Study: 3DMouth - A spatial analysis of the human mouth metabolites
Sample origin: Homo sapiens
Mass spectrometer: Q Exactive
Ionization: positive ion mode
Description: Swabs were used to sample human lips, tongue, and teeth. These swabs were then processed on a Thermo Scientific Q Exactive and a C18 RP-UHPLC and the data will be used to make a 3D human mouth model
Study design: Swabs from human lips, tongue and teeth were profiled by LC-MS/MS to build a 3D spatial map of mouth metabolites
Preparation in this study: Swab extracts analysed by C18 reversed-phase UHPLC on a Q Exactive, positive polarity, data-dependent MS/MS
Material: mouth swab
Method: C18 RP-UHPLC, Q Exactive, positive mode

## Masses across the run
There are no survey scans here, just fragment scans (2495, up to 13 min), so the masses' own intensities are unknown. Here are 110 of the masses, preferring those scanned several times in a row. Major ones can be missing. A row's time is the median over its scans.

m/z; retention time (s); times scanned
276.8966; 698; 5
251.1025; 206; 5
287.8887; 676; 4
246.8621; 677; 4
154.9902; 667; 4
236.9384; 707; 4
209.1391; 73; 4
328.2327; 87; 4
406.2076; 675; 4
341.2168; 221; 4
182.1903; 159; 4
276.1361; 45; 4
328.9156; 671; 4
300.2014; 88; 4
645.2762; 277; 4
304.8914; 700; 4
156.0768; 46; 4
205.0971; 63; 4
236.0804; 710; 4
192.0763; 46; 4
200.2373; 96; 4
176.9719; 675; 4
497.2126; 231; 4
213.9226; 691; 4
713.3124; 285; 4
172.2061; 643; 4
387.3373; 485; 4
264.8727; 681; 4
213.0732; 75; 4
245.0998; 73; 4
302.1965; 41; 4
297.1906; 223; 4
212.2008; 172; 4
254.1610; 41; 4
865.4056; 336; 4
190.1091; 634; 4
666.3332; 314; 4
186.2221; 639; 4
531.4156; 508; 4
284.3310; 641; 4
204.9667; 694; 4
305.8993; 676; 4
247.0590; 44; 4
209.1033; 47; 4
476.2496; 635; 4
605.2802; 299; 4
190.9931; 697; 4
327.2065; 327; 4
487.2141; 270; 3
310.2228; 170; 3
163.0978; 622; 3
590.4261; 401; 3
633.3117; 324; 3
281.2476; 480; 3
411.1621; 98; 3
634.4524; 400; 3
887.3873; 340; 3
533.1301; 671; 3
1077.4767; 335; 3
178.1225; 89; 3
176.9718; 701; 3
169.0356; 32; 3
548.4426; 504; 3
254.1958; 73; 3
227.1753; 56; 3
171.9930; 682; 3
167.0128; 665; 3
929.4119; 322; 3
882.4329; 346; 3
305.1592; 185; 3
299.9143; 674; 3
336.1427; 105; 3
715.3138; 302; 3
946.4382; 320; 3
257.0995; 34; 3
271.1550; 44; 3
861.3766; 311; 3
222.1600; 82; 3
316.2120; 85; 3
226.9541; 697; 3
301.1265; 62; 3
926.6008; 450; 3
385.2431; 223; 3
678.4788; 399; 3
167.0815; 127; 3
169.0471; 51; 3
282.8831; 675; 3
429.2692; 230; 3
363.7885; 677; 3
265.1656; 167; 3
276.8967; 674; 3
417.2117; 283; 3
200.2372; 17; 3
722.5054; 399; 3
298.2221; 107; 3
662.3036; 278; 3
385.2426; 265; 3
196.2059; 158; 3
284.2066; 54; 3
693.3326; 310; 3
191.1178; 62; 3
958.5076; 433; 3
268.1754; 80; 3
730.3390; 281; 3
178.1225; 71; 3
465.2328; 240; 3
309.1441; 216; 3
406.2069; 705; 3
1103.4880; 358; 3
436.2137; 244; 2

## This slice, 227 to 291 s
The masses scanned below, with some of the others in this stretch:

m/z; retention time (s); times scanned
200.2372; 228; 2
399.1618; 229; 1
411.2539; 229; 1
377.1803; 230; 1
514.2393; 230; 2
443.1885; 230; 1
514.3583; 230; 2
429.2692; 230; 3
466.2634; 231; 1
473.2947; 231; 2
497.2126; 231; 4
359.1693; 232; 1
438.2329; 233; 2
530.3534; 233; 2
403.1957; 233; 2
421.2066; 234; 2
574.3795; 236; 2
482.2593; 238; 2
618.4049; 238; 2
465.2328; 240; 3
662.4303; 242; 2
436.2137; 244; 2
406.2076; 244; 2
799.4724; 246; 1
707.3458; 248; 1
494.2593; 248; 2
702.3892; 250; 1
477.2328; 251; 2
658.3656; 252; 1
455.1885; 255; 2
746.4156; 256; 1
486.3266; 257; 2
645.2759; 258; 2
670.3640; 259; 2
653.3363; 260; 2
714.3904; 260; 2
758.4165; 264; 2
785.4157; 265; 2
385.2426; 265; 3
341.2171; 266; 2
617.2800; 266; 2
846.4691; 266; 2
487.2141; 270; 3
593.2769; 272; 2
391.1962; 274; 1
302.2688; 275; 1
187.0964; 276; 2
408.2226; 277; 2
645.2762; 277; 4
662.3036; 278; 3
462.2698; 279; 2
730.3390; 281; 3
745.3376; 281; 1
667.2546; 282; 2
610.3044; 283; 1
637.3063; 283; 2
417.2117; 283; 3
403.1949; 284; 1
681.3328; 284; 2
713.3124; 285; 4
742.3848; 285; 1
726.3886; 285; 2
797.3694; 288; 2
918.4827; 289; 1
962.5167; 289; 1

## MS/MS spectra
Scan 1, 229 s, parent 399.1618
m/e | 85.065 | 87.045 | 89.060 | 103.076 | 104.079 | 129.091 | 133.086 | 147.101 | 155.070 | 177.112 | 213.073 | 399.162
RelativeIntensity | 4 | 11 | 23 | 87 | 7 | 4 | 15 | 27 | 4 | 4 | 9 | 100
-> Best ion formula, uncertain: C17H28NaO9+. Confidence 0.55.
Annotated peaks:
399.162 C17H28NaO9+ precursor
213.073 C8H14NaO5+
177.112 C8H17O4+
147.101 C7H15O3+
129.091 C7H13O2+
103.076 C5H11O2+
89.060 C4H9O2+
87.045 C4H7O2+
85.065 C5H9O+

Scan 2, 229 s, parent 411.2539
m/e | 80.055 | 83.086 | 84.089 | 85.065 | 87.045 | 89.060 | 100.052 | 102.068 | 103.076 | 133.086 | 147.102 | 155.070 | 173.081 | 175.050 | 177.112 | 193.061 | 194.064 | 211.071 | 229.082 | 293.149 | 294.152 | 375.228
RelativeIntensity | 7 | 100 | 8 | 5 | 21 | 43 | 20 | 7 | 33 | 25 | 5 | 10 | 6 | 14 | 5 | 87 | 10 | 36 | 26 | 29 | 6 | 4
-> Fragments with one fitting formula: 89.060 C4H9O2+, 87.045 C4H7O2+, 83.086 C6H11+.

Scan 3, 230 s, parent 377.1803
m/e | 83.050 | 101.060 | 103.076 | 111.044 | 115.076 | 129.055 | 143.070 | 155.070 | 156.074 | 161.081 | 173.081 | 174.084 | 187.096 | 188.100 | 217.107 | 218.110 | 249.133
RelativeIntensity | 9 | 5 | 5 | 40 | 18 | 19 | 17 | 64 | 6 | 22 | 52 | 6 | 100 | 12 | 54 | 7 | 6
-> Ion C17H29O9+, likely [M+H]+ of C17H28O9; structure open. Confidence 0.93. Likely class: Carboxylic acids and derivatives.
Annotated peaks:
249.133 C11H21O6+
217.107 C10H17O5+
187.096 C9H15O4+
161.081 C7H13O4+
143.070 C7H11O3+
129.055 C6H9O3+
115.076 C6H11O2+
111.044 C6H7O2+
103.076 C5H11O2+
101.060 C5H9O2+
83.050 C5H7O+

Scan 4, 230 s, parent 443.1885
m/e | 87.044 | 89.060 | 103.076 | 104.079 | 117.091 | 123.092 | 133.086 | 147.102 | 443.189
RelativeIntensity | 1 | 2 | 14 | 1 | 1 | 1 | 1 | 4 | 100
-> Ion C19H32NaO10+, likely [M+Na]+ of C19H32O10; structure open. Confidence 0.92. Likely class: Carboxylic acids and derivatives. This ion alone may not settle the call.
Annotated peaks:
443.189 C19H32NaO10+ precursor
147.102 C7H15O3+
117.091 C6H13O2+
103.076 C5H11O2+
89.060 C4H9O2+
87.044 C4H7O2+

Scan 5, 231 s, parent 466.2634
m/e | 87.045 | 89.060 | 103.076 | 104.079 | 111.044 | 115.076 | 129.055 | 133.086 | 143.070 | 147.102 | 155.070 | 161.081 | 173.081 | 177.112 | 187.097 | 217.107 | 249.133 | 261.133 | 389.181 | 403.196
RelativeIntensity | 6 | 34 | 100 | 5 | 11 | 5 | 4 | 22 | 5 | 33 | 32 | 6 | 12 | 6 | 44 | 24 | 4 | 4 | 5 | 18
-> Best ion formula, uncertain: C21H40NO10+. Confidence 0.65.
Annotated peaks:
403.196 C19H31O9+
389.181 C18H29O9+
261.133 C12H21O6+
249.133 C11H21O6+
217.107 C10H17O5+
187.097 C9H15O4+
177.112 C8H17O4+
161.081 C7H13O4+
147.102 C7H15O3+
143.070 C7H11O3+
129.055 C6H9O3+
115.076 C6H11O2+
111.044 C6H7O2+
103.076 C5H11O2+
89.060 C4H9O2+
87.045 C4H7O2+

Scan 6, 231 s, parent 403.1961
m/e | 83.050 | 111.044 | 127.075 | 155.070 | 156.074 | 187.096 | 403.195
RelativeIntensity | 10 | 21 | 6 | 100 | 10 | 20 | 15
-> The ion is C19H31O9+. This ion alone may not settle the call. Confidence 0.95.
Annotated peaks:
403.195 C19H31O9+ precursor
187.096 C9H15O4+
127.075 C7H11O2+
111.044 C6H7O2+
83.050 C5H7O+

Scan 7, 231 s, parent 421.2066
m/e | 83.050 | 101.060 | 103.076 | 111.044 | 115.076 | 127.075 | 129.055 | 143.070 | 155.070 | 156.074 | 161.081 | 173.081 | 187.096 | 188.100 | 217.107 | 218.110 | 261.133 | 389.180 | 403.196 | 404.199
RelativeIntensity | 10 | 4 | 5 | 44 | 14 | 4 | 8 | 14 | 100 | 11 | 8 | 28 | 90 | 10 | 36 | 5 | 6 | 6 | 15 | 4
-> Comes out with scan 4, and the two masses fit one molecule, C19H32O10, as [M+Na]+ there and [M+H]+ here. So this ion is probably C19H33O10+.
Annotated peaks:
403.196 C19H31O9+
389.180 C18H29O9+
261.133 C12H21O6+
217.107 C10H17O5+
187.096 C9H15O4+
161.081 C7H13O4+
143.070 C7H11O3+
129.055 C6H9O3+
127.075 C7H11O2+
115.076 C6H11O2+
111.044 C6H7O2+
103.076 C5H11O2+
101.060 C5H9O2+
83.050 C5H7O+
Structure candidates for C19H32O10 [M+H]+, most likely first:
COC(=O)CCCCC(=O)OCCOCCOC(=O)CCCCC(=O)OCCO (in silico) 0.13
none of these 0.87

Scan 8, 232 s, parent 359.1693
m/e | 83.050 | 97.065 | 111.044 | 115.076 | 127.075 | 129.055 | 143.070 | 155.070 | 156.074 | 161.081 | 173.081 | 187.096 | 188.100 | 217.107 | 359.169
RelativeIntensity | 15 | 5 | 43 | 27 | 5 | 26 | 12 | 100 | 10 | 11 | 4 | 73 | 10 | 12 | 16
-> Comes out with scan 3, and the two masses fit one molecule, C17H28O9, as [M+H]+ there and [M+H-H2O]+ here. That would make the ion C17H27O8+.
Annotated peaks:
359.169 C17H27O8+ precursor
217.107 C10H17O5+
187.096 C9H15O4+
161.081 C7H13O4+
143.070 C7H11O3+
129.055 C6H9O3+
127.075 C7H11O2+
115.076 C6H11O2+
111.044 C6H7O2+
97.065 C6H9O+
83.050 C5H7O+

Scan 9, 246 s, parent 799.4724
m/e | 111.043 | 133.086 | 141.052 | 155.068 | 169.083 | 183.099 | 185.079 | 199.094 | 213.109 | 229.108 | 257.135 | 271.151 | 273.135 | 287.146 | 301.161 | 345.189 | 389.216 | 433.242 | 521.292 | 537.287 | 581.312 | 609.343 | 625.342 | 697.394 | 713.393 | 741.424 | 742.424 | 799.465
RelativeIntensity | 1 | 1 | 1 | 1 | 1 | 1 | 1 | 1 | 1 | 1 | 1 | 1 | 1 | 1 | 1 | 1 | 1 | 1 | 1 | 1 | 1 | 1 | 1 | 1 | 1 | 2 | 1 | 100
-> Best ion formula, uncertain: C36H72NaO17+. Confidence 0.58.
Annotated peaks:
799.465 C36H72NaO17+ precursor
741.424 C33H66NaO16+
625.342 C27H54NaO14+
537.287 C23H46NaO12+
521.292 C23H46NaO11+
345.189 C15H30NaO7+
301.161 C13H26NaO6+
287.146 C12H24NaO6+
273.135 C13H21O6+
271.151 C12H24NaO5+
257.135 C11H22NaO5+
229.108 C11H17O5+
213.109 C9H18NaO4+
199.094 C8H16NaO4+
185.079 C7H14NaO4+
183.099 C8H16NaO3+
169.083 C7H14NaO3+
141.052 C5H10NaO3+
Structure candidates for C36H72O17 [M+Na]+, most likely first:
C=CCOCCOCCOCCOCCOCCOCCOCCOCCOCCOCCOCCOCCOCCOCCOCCOCCOC 0.42
C=COCCCOCCOCCOCCOCCOCCOCCOCCOCCOCCOCCOCCOCCOCCOCCOCCOC 0.03
none of these 0.55

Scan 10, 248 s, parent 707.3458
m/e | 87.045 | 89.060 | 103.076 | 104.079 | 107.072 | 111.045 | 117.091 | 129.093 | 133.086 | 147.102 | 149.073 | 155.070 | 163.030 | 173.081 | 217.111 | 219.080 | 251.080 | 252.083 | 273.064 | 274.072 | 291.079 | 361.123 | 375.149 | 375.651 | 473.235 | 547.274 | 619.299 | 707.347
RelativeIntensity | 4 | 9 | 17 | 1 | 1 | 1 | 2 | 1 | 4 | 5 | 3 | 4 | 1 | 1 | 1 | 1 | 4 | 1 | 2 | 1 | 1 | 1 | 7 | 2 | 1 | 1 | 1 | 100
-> Ion C31H56NaO16+, likely [M+Na]+ of C31H56O16; structure open. Confidence 0.90. Likely class: Carboxylic acids and derivatives. This ion alone may not settle the call.
Annotated peaks:
707.347 C31H56NaO16+ precursor
473.235 C21H38NaO10+
375.149 C13H27O12+
361.123 C26H17O2+
147.102 C7H15O3+
117.091 C6H13O2+
103.076 C5H11O2+
89.060 C4H9O2+
87.045 C4H7O2+

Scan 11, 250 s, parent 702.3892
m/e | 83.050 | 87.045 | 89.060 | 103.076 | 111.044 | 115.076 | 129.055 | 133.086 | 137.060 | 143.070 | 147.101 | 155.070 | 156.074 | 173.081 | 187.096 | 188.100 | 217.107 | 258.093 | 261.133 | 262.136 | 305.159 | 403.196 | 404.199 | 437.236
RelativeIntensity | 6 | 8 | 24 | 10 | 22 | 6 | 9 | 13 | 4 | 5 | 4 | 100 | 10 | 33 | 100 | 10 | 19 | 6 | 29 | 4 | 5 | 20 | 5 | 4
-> Appears at about the same time as scan 10, and the two masses fit one molecule, C31H56O16, as [M+Na]+ there and [M+NH4]+ here. The ion is then C31H60NO16+.
Annotated peaks:
305.159 C14H25O7+
261.133 C12H21O6+
258.093 C18H12NO+
217.107 C10H17O5+
187.096 C9H15O4+
147.101 C7H15O3+
143.070 C7H11O3+
137.060 C8H9O2+
129.055 C6H9O3+
115.076 C6H11O2+
111.044 C6H7O2+
103.076 C5H11O2+
89.060 C4H9O2+
87.045 C4H7O2+
83.050 C5H7O+

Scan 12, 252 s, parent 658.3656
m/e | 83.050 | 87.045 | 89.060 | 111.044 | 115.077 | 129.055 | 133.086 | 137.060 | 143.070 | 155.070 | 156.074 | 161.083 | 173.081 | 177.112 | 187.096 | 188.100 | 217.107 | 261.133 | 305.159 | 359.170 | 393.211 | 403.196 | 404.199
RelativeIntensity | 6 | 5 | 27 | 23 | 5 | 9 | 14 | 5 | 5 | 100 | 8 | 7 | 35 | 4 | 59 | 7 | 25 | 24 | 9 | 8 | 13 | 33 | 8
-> Fragments with one fitting formula: 89.060 C4H9O2+, 87.045 C4H7O2+, 83.050 C5H7O+.

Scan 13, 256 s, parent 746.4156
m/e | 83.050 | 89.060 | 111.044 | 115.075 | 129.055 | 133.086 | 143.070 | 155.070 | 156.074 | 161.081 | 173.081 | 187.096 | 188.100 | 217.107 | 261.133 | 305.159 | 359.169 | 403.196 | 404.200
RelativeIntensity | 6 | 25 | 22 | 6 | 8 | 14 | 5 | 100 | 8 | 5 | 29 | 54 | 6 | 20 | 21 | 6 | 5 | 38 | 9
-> Ion C33H64NO17+, likely [M+NH4]+ of C33H60O17; structure open. Confidence 0.89. Likely class: Carboxylic acids and derivatives.
Annotated peaks:
403.196 C19H31O9+
305.159 C14H25O7+
261.133 C12H21O6+
217.107 C10H17O5+
187.096 C9H15O4+
161.081 C7H13O4+
143.070 C7H11O3+
129.055 C6H9O3+
115.075 C6H11O2+
111.044 C6H7O2+
89.060 C4H9O2+
83.050 C5H7O+

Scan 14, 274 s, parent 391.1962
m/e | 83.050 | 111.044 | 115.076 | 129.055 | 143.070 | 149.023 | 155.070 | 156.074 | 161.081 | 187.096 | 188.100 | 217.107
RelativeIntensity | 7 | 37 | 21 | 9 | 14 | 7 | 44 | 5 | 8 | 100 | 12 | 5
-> Ion C18H31O9+, likely [M+H]+ of C18H30O9; structure open. Confidence 0.99. Likely class: Carboxylic acids and derivatives.
Annotated peaks:
217.107 C10H17O5+
187.096 C9H15O4+
161.081 C7H13O4+
149.023 C8H5O3+
143.070 C7H11O3+
129.055 C6H9O3+
115.076 C6H11O2+
111.044 C6H7O2+
83.050 C5H7O+
Structure candidates for C18H30O9 [M+H]+, most likely first:
COC(=O)CCCCC(=O)OCCOCCOC(=O)CCCCC(=O)OC (in silico) 0.16
CCCC(C(=O)OC)C(=O)OCCOCCOC(=O)C(CCC)C(=O)OC 0.08
COC(=O)C(C(=O)OCCOCCOC(=O)C(C(=O)OC)C(C)C)C(C)C 0.05
CCC(C)(C(=O)OC)C(=O)OCCOCCOC(=O)C(C)(CC)C(=O)OC 0.04
none of these 0.67

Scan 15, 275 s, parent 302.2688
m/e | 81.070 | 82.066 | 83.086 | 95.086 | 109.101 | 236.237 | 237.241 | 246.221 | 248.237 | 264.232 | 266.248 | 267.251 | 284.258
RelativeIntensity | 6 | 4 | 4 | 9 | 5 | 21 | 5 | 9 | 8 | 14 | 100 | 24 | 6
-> Ion C17H36NO3+, likely [M+H]+ of C17H35NO3; structure open. Confidence 0.98.
Annotated peaks:
284.258 C17H34NO2+
266.248 C17H32NO+
248.237 C17H30N+
236.237 C16H30N+
109.101 C8H13+
95.086 C7H11+
83.086 C6H11+
82.066 C5H8N+
81.070 C6H9+

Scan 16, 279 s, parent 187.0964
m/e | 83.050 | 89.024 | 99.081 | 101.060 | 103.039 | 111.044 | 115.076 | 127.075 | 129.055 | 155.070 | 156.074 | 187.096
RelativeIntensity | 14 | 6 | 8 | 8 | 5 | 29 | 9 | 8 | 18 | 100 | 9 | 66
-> Ion C9H15O4+, likely [M+H]+ of C9H14O4; structure open. Confidence 0.75.
Annotated peaks:
187.096 C9H15O4+ precursor
129.055 C6H9O3+
127.075 C7H11O2+
115.076 C6H11O2+
111.044 C6H7O2+
103.039 C4H7O3+
101.060 C5H9O2+
99.081 C6H11O+
89.024 C3H5O3+
83.050 C5H7O+

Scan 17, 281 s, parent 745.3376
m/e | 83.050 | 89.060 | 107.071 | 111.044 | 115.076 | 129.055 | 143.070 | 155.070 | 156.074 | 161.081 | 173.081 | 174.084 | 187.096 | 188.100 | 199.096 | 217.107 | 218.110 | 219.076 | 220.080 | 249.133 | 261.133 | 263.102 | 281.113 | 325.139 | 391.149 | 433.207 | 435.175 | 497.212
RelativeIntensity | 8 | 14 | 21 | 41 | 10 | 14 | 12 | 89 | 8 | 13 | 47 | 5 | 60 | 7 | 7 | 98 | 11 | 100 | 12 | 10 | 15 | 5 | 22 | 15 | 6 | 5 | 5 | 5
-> Fragments with one fitting formula: 107.071 C4H11O3+, 89.060 C4H9O2+, 83.050 C5H7O+. Candidate ion formulas, none certain: C34H53N2O16+ 0.20.

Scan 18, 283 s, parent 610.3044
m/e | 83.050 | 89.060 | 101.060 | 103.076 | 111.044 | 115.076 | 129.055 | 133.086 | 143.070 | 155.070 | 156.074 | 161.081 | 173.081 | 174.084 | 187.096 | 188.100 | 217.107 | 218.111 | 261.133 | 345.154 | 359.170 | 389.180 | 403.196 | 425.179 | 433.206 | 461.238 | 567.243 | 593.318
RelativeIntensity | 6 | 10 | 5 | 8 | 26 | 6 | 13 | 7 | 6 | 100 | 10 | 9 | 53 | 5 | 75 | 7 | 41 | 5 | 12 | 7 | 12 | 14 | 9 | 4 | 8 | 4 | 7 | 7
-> Ion C27H48NO14+, likely [M+NH4]+ of C27H44O14; structure open. Confidence 0.82.
Annotated peaks:
461.238 C22H37O10+
433.206 C20H33O10+
403.196 C19H31O9+
389.180 C18H29O9+
359.170 C17H27O8+
345.154 C16H25O8+
261.133 C12H21O6+
217.107 C10H17O5+
187.096 C9H15O4+
161.081 C7H13O4+
143.070 C7H11O3+
129.055 C6H9O3+
115.076 C6H11O2+
111.044 C6H7O2+
103.076 C5H11O2+
101.060 C5H9O2+
89.060 C4H9O2+
83.050 C5H7O+

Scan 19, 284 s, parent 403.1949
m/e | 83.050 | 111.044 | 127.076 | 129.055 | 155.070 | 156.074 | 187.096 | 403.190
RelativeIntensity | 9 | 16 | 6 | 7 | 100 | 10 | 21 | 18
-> Fragments with one fitting formula: 83.050 C5H7O+. Candidate ion formulas, none certain: C19H31O9+ 0.43; C23H31O4S+ 0.08.

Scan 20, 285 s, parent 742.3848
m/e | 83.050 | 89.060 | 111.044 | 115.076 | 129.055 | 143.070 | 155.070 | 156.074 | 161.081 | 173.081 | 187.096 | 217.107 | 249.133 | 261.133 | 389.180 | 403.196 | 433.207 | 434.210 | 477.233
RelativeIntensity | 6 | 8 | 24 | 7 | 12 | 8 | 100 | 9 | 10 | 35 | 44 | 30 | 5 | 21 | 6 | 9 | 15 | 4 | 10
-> Candidate ion formulas, none certain: C33H60NO17+ 0.65. The first would be C33H56O17 as [M+NH4]+. If C33H60NO17+: assigned product ions: 477.233 C22H37O11+, 433.207 C20H33O10+, 403.196 C19H31O9+, 389.180 C18H29O9+, 261.133 C12H21O6+, 249.133 C11H21O6+, 217.107 C10H17O5+, 187.096 C9H15O4+, 161.081 C7H13O4+, 143.070 C7H11O3+, 129.055 C6H9O3+, 115.076 C6H11O2+, 111.044 C6H7O2+, 89.060 C4H9O2+, 83.050 C5H7O+.

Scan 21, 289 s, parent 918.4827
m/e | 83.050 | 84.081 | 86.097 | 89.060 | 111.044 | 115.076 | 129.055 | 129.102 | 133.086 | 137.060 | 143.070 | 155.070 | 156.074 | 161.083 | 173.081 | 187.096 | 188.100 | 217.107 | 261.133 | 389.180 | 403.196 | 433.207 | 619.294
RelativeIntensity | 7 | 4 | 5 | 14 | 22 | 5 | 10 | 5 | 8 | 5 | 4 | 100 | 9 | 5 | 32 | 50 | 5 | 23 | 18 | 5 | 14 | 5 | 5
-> Fragments with one fitting formula: 89.060 C4H9O2+, 83.050 C5H7O+.

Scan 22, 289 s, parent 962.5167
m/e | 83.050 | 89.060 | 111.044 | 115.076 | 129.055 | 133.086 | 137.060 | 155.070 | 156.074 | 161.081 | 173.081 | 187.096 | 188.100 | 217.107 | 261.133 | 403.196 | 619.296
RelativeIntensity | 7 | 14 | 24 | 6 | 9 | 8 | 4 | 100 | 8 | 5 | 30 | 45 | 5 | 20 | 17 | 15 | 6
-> Fragments with one fitting formula: 89.060 C4H9O2+, 83.050 C5H7O+.

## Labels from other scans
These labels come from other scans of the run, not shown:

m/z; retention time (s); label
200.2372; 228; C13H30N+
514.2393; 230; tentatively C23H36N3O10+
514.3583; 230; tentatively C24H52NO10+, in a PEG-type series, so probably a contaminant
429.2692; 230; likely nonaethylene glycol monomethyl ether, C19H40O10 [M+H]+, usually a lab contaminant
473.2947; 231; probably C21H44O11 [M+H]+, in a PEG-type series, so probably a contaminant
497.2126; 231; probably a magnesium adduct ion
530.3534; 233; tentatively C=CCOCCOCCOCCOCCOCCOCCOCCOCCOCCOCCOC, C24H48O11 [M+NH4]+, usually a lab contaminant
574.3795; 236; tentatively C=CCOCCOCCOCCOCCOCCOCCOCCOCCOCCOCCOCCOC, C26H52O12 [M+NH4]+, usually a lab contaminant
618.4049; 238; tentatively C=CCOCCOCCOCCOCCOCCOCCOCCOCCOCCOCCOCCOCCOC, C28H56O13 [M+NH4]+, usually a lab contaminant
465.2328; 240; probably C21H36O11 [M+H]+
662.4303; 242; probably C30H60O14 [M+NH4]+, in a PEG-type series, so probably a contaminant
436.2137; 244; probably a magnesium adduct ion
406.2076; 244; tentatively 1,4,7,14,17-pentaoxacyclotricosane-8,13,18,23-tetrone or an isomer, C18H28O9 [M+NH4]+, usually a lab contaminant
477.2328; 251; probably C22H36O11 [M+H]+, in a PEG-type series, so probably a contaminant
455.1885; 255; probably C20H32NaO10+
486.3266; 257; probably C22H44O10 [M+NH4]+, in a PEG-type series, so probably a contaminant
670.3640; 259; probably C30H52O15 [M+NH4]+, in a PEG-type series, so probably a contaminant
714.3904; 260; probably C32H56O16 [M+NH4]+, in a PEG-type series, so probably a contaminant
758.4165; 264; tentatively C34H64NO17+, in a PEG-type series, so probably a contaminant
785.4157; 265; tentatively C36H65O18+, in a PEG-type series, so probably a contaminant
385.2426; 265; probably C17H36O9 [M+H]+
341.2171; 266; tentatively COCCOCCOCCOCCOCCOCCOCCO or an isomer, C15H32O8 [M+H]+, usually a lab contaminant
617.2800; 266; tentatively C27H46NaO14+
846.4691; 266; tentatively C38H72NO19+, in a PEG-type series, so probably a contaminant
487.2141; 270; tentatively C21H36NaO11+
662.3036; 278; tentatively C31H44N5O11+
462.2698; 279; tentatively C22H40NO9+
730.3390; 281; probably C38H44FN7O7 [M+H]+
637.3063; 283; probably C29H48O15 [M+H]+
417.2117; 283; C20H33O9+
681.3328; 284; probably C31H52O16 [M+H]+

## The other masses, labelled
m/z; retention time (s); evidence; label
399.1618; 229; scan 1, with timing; probably [M+Na]+ of the molecule that gives 377.1803 (C17H28O9)
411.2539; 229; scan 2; not assigned
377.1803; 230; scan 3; probably C17H28O9 [M+H]+
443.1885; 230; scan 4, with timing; probably [M+Na]+ of the molecule that gives 421.2066 (C19H32O10)
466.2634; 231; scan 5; tentatively C21H40NO10+
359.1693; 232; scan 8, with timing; probably [M+H-H2O]+ of the molecule that gives 377.1803 (C17H28O9)
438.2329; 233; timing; probably [M+NH4]+ of the molecule that gives 421.2066 (C19H32O10)
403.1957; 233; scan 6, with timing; probably [M+H-H2O]+ of the molecule that gives 421.2066 (C19H32O10)
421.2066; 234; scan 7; probably C19H32O10 [M+H]+
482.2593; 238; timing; probably [M+NH4]+ of the molecule that gives 465.2328 (C21H36O11)
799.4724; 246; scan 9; tentatively C36H72NaO17+
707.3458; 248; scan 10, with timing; probably [M+Na]+ of the molecule that gives 702.3892 (C31H56O16)
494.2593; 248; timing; probably [M+NH4]+ of the molecule that gives 477.2328 (C22H36O11), in a PEG-type series, so probably a contaminant
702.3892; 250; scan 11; probably C31H56O16 [M+NH4]+
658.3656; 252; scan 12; not assigned
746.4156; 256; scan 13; probably C33H60O17 [M+NH4]+
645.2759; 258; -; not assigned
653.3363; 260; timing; probably [M+H]+ of the molecule that gives 670.3640 (C30H52O15), in a PEG-type series, so probably a contaminant
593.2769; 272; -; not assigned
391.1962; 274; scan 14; probably C18H30O9 [M+H]+
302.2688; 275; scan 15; probably C17H35NO3 [M+H]+
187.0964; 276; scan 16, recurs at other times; probably C9H14O4 [M+H]+ (perhaps background, or a peak's tail)
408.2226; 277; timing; probably [M+NH4]+ of the molecule that gives 391.1962 (C18H30O9)
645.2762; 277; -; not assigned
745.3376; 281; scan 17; not assigned
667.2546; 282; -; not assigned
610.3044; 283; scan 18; probably C27H44O14 [M+NH4]+
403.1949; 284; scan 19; not assigned
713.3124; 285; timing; probably [M+H-NH3]+ of the molecule that gives 730.3390 (C38H44FN7O7)
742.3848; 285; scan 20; not assigned
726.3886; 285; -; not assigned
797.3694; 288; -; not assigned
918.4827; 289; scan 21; not assigned
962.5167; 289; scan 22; not assigned

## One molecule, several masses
- At 230 s, 3 masses probably come from one molecule, C17H28O9: 377.1803 [M+H]+, 399.1618 [M+Na]+ and 359.1693 [M+H-H2O]+.
- At 234 s, 4 masses probably come from one molecule, C19H32O10: 421.2066 [M+H]+, 443.1885 [M+Na]+, 438.2329 [M+NH4]+ and 403.1957 [M+H-H2O]+.
- At 240 s, 2 masses probably come from one molecule, C21H36O11: 465.2328 [M+H]+ and 482.2593 [M+NH4]+.
- At 250 s, 2 masses probably come from one molecule, C31H56O16: 702.3892 [M+NH4]+ and 707.3458 [M+Na]+.
- At 251 s, 2 masses probably come from one molecule, C22H36O11, in a PEG-type series, so probably a contaminant: 477.2328 [M+H]+ and 494.2593 [M+NH4]+.
- At 259 s, 2 masses probably come from one molecule, C30H52O15, in a PEG-type series, so probably a contaminant: 670.3640 [M+NH4]+ and 653.3363 [M+H]+.
- At 274 s, 2 masses probably come from one molecule, C18H30O9: 391.1962 [M+H]+ and 408.2226 [M+NH4]+.
- At 281 s, 2 masses probably come from one molecule, C38H44FN7O7: 730.3390 [M+H]+ and 713.3124 [M+H-NH3]+.